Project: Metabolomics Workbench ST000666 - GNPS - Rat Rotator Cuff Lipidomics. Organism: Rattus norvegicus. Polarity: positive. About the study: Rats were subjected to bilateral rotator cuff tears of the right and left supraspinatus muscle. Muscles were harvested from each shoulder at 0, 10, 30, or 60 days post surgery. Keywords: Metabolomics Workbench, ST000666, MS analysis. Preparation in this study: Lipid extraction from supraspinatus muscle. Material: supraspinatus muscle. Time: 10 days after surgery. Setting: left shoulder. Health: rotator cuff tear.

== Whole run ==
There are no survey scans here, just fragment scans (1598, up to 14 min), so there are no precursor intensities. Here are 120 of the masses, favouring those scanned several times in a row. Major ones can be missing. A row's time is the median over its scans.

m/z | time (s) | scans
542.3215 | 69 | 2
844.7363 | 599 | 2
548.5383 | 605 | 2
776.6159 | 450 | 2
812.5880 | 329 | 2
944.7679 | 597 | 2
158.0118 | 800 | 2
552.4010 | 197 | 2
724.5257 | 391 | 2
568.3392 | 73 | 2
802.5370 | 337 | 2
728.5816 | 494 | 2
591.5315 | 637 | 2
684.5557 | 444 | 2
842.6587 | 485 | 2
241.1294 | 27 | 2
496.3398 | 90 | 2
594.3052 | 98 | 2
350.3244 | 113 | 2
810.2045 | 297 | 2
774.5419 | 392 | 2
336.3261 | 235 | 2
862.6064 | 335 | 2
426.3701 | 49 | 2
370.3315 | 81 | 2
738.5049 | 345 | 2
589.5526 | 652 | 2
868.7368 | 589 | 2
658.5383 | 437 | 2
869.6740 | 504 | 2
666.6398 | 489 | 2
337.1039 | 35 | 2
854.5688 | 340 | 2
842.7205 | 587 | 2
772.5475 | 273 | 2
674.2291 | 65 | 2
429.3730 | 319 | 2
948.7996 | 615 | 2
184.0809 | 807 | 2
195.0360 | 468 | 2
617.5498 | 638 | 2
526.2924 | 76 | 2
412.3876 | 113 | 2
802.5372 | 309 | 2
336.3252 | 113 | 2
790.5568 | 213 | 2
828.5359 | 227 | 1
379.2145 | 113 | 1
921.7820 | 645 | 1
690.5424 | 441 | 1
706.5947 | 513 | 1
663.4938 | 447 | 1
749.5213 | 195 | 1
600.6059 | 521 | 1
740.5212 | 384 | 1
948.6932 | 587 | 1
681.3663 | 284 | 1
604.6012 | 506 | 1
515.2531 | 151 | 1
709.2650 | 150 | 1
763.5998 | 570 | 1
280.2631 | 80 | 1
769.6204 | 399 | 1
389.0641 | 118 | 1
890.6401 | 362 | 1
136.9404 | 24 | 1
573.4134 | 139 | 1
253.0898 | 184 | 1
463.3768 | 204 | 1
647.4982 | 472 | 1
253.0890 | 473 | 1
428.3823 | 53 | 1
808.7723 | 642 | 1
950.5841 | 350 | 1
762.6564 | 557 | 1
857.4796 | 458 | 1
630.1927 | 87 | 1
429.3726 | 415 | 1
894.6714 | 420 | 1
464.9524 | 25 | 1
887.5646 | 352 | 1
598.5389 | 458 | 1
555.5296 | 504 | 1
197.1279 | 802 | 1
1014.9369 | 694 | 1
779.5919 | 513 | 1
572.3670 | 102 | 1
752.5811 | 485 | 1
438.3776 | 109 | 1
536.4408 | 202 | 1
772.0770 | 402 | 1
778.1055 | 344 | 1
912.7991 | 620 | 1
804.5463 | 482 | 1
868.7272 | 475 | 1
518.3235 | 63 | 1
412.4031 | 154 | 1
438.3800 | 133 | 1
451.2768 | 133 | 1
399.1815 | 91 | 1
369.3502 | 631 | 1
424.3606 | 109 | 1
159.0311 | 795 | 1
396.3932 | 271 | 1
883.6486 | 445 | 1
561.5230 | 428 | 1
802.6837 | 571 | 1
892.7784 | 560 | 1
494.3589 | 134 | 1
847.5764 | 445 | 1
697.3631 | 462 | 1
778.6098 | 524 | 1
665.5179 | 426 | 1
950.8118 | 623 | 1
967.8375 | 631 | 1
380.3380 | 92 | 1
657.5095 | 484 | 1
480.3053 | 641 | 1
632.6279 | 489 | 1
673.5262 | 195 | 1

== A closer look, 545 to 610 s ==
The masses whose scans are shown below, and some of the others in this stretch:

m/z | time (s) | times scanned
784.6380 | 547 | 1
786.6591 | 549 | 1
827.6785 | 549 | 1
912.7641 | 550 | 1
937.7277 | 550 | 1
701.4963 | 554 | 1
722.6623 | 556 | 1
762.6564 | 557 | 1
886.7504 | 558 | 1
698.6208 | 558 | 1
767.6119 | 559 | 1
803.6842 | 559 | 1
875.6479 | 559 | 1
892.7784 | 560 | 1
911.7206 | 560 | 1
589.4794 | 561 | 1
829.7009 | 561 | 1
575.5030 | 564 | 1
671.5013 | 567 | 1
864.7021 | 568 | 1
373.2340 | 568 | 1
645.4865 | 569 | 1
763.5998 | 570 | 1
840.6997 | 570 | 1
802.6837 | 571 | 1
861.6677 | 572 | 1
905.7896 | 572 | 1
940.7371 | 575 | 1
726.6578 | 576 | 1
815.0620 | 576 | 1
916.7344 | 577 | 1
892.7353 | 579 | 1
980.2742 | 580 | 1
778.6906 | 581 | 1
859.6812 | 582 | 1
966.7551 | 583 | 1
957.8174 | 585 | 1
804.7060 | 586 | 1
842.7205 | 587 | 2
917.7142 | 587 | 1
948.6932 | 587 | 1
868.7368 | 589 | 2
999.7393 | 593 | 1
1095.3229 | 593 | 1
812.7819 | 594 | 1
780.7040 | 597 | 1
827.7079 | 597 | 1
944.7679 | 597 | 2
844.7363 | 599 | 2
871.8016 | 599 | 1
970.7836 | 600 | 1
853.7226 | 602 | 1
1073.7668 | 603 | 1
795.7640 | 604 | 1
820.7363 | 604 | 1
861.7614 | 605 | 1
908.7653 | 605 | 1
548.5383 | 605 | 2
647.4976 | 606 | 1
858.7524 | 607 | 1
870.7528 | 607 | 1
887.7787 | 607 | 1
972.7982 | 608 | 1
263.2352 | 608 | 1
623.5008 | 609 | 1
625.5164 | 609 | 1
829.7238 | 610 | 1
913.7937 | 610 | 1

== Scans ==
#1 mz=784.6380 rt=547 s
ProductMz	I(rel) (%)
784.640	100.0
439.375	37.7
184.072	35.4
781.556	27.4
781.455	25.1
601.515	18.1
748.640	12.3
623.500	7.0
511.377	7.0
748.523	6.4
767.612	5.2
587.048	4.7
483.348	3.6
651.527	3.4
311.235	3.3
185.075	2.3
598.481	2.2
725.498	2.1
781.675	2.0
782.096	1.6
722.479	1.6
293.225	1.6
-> Lipid: TG 46:6 (C49H82O6, [M+NH4]+). Only the total of carbons and double bonds is known.
Fragment ions: 293.225 = C22H29+ | 311.235 = C22H31O+ | 483.348 = C31H47O4+ | 511.377 = C33H51O4+ | 598.481 = C38H64NO4+ | 784.640 = C49H86NO6+ precursor

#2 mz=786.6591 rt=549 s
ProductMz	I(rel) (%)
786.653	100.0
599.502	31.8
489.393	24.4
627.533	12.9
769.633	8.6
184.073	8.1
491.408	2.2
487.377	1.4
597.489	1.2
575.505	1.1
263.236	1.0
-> Level 3: TG 46:5 | C49H84O6 | [M+NH4]+. Sum composition; the individual chains are not resolved.
Fragment ions: 487.377 = C31H51O4+ | 489.393 = C31H53O4+ | 491.408 = C31H55O4+ | 599.502 = C39H67O4+ | 627.533 = C41H71O4+ | 769.633 = C49H85O6+ | 786.653 = C49H88NO6+ precursor

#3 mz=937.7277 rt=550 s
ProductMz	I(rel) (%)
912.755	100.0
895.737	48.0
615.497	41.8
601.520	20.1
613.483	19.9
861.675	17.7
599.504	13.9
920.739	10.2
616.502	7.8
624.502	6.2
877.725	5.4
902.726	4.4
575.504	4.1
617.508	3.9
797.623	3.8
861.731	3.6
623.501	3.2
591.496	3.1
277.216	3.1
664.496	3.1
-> Best ion formula, uncertain: C57H102KO7+. This ion alone may not settle the call.

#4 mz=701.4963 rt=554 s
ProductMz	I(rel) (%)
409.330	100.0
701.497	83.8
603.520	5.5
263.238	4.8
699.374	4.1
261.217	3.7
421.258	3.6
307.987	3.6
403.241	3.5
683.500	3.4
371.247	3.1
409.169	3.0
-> Candidate ion formulas, none certain: C34H75N2O8P2+ 0.15.

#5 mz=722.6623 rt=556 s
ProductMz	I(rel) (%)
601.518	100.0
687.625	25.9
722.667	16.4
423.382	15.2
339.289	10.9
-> Ion formula C45H88NO5+; adduct and structure open. Some main peaks are unassigned, so the spectrum may be mixed.

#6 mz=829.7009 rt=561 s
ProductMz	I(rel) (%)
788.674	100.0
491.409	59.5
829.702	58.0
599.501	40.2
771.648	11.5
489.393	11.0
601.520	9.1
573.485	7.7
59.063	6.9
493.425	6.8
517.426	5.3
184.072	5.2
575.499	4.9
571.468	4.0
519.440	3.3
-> Ion formula C51H93N2O6+; adduct and structure open. This ion alone may not settle the call. Confidence 0.93.
Fragment ions: 489.393 = C31H53O4+ | 491.409 = C31H55O4+ | 493.425 = C31H57O4+ | 517.426 = C33H57O4+ | 571.468 = C32H63N2O6+ | 575.499 = C32H67N2O6+ | 601.520 = C39H69O4+ | 771.648 = C49H87O6+ | 788.674 = C49H90NO6+ | 829.702 = C51H93N2O6+ precursor

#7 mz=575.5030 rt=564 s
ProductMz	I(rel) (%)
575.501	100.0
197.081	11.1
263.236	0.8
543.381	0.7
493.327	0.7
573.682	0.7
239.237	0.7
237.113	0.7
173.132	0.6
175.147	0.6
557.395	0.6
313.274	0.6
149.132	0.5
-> Candidate ion formulas, none certain: C37H67O4+ 0.66. Top candidate: [M+H]+ of C37H66O4. Under C37H67O4+: peaks explained: 313.274 C19H37O3+, 263.236 C18H31O+, 239.237 C16H31O+, 237.113 C13H17O4+, 197.081 C10H13O4+, 173.132 C13H17+, 149.132 C11H17+.

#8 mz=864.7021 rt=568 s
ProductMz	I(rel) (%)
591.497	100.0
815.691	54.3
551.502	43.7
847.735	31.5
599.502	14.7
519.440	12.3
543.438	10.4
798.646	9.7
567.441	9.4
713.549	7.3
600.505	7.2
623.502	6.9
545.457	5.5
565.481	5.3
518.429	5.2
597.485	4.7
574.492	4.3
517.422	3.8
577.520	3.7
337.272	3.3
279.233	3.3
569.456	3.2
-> Ion C55H94NO6+, likely [M+NH4]+ of C55H90O6; structure open. This scan alone may not settle the call. Confidence 0.84.
Fragment ions: 519.440 = C33H59O4+ | 545.457 = C35H61O4+ | 551.502 = C35H67O4+ | 565.481 = C35H65O5+ | 567.441 = C37H59O4+ | 591.497 = C37H67O5+ | 599.502 = C39H67O4+ | 623.502 = C41H67O4+

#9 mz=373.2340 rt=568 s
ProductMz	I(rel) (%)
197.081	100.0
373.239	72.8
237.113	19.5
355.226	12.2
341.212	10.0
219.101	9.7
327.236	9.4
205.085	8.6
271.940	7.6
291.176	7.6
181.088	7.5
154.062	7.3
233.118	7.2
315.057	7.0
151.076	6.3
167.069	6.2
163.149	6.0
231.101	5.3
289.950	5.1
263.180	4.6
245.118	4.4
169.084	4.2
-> Ion formula C23H33O4+; adduct and structure open. Confidence 0.98.
Fragment ions: 151.076 = C9H11O2+ | 163.149 = C12H19+ | 197.081 = C10H13O4+ | 205.085 = C12H13O3+ | 219.101 = C13H15O3+ | 231.101 = C14H15O3+ | 233.118 = C14H17O3+ | 237.113 = C13H17O4+ | 245.118 = C15H17O3+ | 263.180 = C20H23+ | 291.176 = C21H23O+ | 341.212 = C22H29O3+ | 355.226 = C23H31O3+ | 373.239 = C23H33O4+ precursor
Possible structures for C23H32O4 [M+H]+ (probability): Metachromin T, COc1cc(OC)c2c(c1O)C=CC(C)(CCC1(C)CCC=C(C)C1C)O2: 0.05 | CC=C(CC1=C(C)C(=O)C(OC)=C(OC)C1=O)CC(C)(C)CC=C1CC1C: 0.04 | COC1=CC(=O)C(OC)=C(CC2(C)C(C)CCC3(C)C(C)=CCCC32)C1=O: 0.03 | something else: 0.88

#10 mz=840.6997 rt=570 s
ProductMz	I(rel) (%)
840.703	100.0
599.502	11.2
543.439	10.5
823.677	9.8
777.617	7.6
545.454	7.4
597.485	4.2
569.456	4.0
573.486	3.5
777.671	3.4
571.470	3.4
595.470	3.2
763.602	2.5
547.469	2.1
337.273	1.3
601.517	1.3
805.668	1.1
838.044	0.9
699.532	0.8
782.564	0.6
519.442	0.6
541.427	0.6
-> Ion formula C53H94NO6+; adduct and structure open. Confidence 0.95.
Fragment ions: 337.273 = C21H37O3+ | 519.442 = C33H59O4+ | 541.427 = C35H57O4+ | 543.439 = C35H59O4+ | 545.454 = C35H61O4+ | 569.456 = C37H61O4+ | 571.470 = C37H63O4+ | 573.486 = C37H65O4+ | 595.470 = C39H63O4+ | 597.485 = C39H65O4+ | 599.502 = C39H67O4+ | 601.517 = C39H69O4+ | 805.668 = C53H89O5+ | 823.677 = C53H91O6+ | 840.703 = C53H94NO6+ precursor

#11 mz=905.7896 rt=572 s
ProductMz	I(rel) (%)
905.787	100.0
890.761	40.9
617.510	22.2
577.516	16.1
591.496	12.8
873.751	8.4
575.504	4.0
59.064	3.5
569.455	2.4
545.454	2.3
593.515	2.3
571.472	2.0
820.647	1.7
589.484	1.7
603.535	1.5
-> Best ion formula, uncertain: C55H105N2O7+. This ion alone may not settle the call. Confidence 0.88.
Fragment ions: 569.455 = C32H61N2O6+ | 575.504 = C37H67O4+ | 577.516 = C32H69N2O6+ | 589.484 = C37H65O5+ | 593.515 = C37H69O5+ | 617.510 = C34H69N2O7+ | 905.787 = C55H105N2O7+ precursor

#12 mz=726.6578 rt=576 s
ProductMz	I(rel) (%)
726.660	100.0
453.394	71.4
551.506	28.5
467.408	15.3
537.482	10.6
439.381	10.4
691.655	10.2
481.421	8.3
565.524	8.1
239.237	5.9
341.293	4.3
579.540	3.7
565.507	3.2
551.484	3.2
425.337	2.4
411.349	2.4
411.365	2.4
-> triacylglycerol; TG 41:0; C44H84O6; [M+NH4]+.
Fragment ions: 239.237 = C16H31O+ | 453.394 = C28H53O4+ | 467.408 = C29H55O4+ | 551.506 = C35H67O4+ | 726.660 = C44H88NO6+ precursor

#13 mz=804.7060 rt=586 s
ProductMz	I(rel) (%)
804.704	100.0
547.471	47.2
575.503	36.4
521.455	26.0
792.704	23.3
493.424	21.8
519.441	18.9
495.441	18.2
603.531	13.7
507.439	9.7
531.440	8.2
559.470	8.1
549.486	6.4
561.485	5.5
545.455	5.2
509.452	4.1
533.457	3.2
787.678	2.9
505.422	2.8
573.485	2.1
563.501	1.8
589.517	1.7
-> Ion formula C50H94NO6+; adduct and structure open. Confidence 0.99.
Fragment ions: 493.424 = C31H57O4+ | 495.441 = C31H59O4+ | 507.439 = C32H59O4+ | 519.441 = C33H59O4+ | 521.455 = C33H61O4+ | 531.440 = C34H59O4+ | 533.457 = C34H61O4+ | 545.455 = C35H61O4+ | 547.471 = C35H63O4+ | 549.486 = C35H65O4+ | 559.470 = C36H63O4+ | 561.485 = C36H65O4+ | 573.485 = C37H65O4+ | 575.503 = C37H67O4+ | 787.678 = C50H91O6+ | 804.704 = C50H94NO6+ precursor

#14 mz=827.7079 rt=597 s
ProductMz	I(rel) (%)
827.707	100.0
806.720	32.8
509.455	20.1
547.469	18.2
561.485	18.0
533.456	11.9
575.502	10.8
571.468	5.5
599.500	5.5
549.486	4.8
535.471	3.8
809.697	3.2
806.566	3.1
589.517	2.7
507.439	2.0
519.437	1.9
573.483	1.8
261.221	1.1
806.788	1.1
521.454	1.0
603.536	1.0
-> Best ion formula, uncertain: C53H95O6+. This scan alone may not settle the call.

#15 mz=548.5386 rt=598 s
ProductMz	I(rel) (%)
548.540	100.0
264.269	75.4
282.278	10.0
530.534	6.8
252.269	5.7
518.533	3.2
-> Best ion formula, uncertain: C36H70NO2+. This scan alone may not settle the call. Confidence 0.88.
Fragment ions: 252.269 = C17H34N+ | 264.269 = C18H34N+ | 548.540 = C36H70NO2+ precursor

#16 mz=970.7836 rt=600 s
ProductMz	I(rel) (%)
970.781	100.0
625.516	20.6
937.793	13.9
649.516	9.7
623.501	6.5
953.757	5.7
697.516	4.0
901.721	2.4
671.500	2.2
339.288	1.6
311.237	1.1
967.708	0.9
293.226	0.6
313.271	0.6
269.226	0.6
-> Ion formula C63H104NO6+; adduct and structure open.

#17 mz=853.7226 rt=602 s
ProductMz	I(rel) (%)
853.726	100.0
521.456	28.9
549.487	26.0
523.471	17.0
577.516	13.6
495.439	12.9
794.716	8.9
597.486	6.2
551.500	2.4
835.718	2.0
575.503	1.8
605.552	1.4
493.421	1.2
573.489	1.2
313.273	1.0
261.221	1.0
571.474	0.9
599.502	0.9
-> Best ion formula, uncertain: C55H97O6+.
Fragment ions: 495.439 = C31H59O4+ | 521.456 = C33H61O4+ | 523.471 = C33H63O4+ | 549.487 = C35H65O4+ | 573.489 = C37H65O4+ | 575.503 = C37H67O4+ | 597.486 = C39H65O4+ | 605.552 = C39H73O4+ | 794.716 = C53H94O4+• | 835.718 = C55H95O5+ | 853.726 = C55H97O6+ precursor

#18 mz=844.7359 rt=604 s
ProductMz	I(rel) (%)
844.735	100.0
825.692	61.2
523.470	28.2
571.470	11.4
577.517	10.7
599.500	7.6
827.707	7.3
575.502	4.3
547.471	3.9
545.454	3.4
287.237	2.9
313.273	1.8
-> Level 3: TG 50:4 | C53H94O6 | [M+NH4]+.
Fragment ions: 287.237 = C20H31O+ | 523.470 = C33H63O4+ | 545.454 = C35H61O4+ | 547.471 = C35H63O4+ | 571.470 = C37H63O4+ | 575.502 = C37H67O4+ | 577.517 = C37H69O4+ | 599.500 = C39H67O4+ | 844.735 = C53H98NO6+ precursor

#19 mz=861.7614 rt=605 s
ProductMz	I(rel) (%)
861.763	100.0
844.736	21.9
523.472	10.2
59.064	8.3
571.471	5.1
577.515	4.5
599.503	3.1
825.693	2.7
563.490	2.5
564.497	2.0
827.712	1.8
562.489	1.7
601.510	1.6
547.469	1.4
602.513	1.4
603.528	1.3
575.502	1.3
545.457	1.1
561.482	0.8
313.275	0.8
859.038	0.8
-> Best ion formula, uncertain: C53H101N2O6+. Confidence 0.61.
Fragment ions: 523.472 = C33H63O4+ | 545.457 = C35H61O4+ | 547.469 = C30H63N2O6+ | 563.490 = C35H65NO4+• | 564.497 = C35H66NO4+ | 571.471 = C32H63N2O6+ | 577.515 = C32H69N2O6+ | 602.513 = C38H68NO4+ | 603.528 = C34H71N2O6+ | 844.736 = C53H98NO6+ | 861.763 = C53H101N2O6+ precursor

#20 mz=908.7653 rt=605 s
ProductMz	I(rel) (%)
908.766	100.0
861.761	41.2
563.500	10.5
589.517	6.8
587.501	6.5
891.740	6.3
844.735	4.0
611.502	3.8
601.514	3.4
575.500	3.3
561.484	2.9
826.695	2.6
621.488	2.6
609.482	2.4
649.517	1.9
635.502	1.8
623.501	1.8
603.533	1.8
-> Best ion formula, uncertain: C58H102NO6+. Confidence 0.61.
Fragment ions: 587.501 = C38H67O4+ | 589.517 = C38H69O4+ | 603.533 = C39H71O4+ | 611.502 = C40H67O4+ | 621.488 = C41H65O4+ | 623.501 = C41H67O4+ | 635.502 = C42H67O4+ | 649.517 = C43H69O4+ | 826.695 = C52H92NO6+ | 844.735 = C53H98NO6+ | 861.761 = C57H99NO4+• | 891.740 = C58H99O6+ | 908.766 = C58H102NO6+ precursor

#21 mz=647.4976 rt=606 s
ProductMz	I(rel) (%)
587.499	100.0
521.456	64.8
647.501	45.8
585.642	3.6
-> Candidate ion formulas, none certain: C38H67N2O6+ 0.48.

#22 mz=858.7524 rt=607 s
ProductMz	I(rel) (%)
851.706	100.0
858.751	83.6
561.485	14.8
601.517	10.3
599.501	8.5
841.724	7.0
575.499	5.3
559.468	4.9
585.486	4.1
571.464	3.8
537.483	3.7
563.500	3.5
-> Ion formula C54H100NO6+; adduct and structure open. This scan alone may not settle the call.

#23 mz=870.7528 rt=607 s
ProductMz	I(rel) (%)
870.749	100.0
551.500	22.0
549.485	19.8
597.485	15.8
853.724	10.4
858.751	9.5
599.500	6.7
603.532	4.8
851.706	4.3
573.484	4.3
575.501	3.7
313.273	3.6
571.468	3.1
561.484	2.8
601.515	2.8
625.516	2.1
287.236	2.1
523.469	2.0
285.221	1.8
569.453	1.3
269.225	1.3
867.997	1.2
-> Level 4: C55H100NO6+.
Fragment ions: 269.225 = C20H29+ | 285.221 = C20H29O+ | 287.236 = C20H31O+ | 313.273 = C19H37O3+ | 575.501 = C37H67O4+ | 597.485 = C39H65O4+ | 853.724 = C55H97O6+ | 870.749 = C55H100NO6+ precursor

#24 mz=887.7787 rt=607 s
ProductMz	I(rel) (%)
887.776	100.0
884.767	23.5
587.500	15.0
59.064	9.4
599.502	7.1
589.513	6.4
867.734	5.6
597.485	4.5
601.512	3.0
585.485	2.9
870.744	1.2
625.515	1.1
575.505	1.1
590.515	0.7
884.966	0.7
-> Best ion formula, uncertain: C55H103N2O6+. This ion alone may not settle the call.

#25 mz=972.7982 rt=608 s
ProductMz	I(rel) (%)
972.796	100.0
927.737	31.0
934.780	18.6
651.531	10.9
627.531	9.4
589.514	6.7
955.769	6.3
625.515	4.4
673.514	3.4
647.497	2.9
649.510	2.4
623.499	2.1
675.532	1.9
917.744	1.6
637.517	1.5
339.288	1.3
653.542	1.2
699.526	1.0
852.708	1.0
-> triacylglycerol; TG 60:10; C63H102O6; [M+NH4]+.
Fragment ions: 339.288 = C21H39O3+ | 637.517 = C42H69O4+ | 651.531 = C43H71O4+ | 675.532 = C45H71O4+ | 972.796 = C63H106NO6+ precursor

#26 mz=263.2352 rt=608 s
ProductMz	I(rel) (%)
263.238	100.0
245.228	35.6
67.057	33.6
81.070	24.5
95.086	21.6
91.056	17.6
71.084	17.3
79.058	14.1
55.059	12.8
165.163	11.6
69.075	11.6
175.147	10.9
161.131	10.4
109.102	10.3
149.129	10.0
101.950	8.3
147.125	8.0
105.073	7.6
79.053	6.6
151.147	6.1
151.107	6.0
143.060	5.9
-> Ion formula C18H31O+; adduct and structure open.

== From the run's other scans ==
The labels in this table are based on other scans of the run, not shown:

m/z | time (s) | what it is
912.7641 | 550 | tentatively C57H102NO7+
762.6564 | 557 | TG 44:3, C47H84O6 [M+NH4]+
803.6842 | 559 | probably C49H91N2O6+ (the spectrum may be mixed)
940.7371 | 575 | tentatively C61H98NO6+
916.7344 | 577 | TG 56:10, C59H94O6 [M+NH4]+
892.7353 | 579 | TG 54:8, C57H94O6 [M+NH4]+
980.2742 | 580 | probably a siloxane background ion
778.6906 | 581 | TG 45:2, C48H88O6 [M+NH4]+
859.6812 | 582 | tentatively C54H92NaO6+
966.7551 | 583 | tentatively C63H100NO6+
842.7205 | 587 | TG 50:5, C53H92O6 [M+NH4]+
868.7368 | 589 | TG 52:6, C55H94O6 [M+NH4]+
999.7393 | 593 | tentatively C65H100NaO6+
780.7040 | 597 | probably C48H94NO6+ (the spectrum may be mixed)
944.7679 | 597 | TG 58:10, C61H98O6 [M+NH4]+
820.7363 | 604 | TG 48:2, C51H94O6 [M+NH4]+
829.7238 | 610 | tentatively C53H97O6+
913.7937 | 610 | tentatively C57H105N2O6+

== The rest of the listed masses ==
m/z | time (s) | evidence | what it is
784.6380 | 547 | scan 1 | TG 46:6, C49H82O6 [M+NH4]+
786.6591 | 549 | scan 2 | TG 46:5, C49H84O6 [M+NH4]+
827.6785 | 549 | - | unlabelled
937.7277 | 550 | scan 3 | tentatively C57H102KO7+
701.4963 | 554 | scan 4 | unlabelled
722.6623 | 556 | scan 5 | probably C45H88NO5+ (the spectrum may be mixed)
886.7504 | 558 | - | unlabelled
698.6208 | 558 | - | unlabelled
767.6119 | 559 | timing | probably [M+Na]+ of the molecule that gives 762.6564 (TG 44:3)
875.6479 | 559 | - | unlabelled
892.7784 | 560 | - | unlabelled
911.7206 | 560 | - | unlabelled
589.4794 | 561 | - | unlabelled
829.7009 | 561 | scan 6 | probably C51H93N2O6+
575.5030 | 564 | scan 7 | unlabelled
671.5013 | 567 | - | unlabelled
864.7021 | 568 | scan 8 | probably C55H90O6 [M+NH4]+
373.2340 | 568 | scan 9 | C23H33O4+
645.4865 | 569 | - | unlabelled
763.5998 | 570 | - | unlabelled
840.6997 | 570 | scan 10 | C53H94NO6+
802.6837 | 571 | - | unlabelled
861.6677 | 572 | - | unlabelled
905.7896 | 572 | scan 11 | tentatively C55H105N2O7+
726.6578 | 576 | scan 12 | TG 41:0, C44H84O6 [M+NH4]+
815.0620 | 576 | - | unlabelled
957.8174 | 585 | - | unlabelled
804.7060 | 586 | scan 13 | C50H94NO6+
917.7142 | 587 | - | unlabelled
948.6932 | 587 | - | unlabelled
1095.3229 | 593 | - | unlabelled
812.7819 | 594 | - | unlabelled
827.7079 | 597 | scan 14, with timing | probably [M+H]+ of the molecule that gives 844.7363 (TG 50:4)
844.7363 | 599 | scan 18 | TG 50:4, C53H94O6 [M+NH4]+
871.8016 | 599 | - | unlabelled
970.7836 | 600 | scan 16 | probably C63H104NO6+
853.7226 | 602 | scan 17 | tentatively C55H97O6+
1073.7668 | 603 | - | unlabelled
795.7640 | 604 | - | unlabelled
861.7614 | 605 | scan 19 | tentatively C53H101N2O6+
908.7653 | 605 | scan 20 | tentatively C58H102NO6+
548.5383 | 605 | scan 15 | tentatively C36H70NO2+
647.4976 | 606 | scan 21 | unlabelled
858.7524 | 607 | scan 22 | probably C54H100NO6+
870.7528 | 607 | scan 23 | C55H100NO6+
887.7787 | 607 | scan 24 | tentatively C55H103N2O6+
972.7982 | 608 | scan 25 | TG 60:10, C63H102O6 [M+NH4]+
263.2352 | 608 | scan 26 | probably C18H31O+
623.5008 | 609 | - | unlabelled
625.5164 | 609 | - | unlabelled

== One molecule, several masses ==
- At 557 s, 2 masses probably come from one molecule, TG 44:3 (C47H84O6): 762.6564 [M+NH4]+ and 767.6119 [M+Na]+.
- At 599 s, 2 masses probably come from one molecule, TG 50:4 (C53H94O6): 844.7363 [M+NH4]+ and 827.7079 [M+H]+.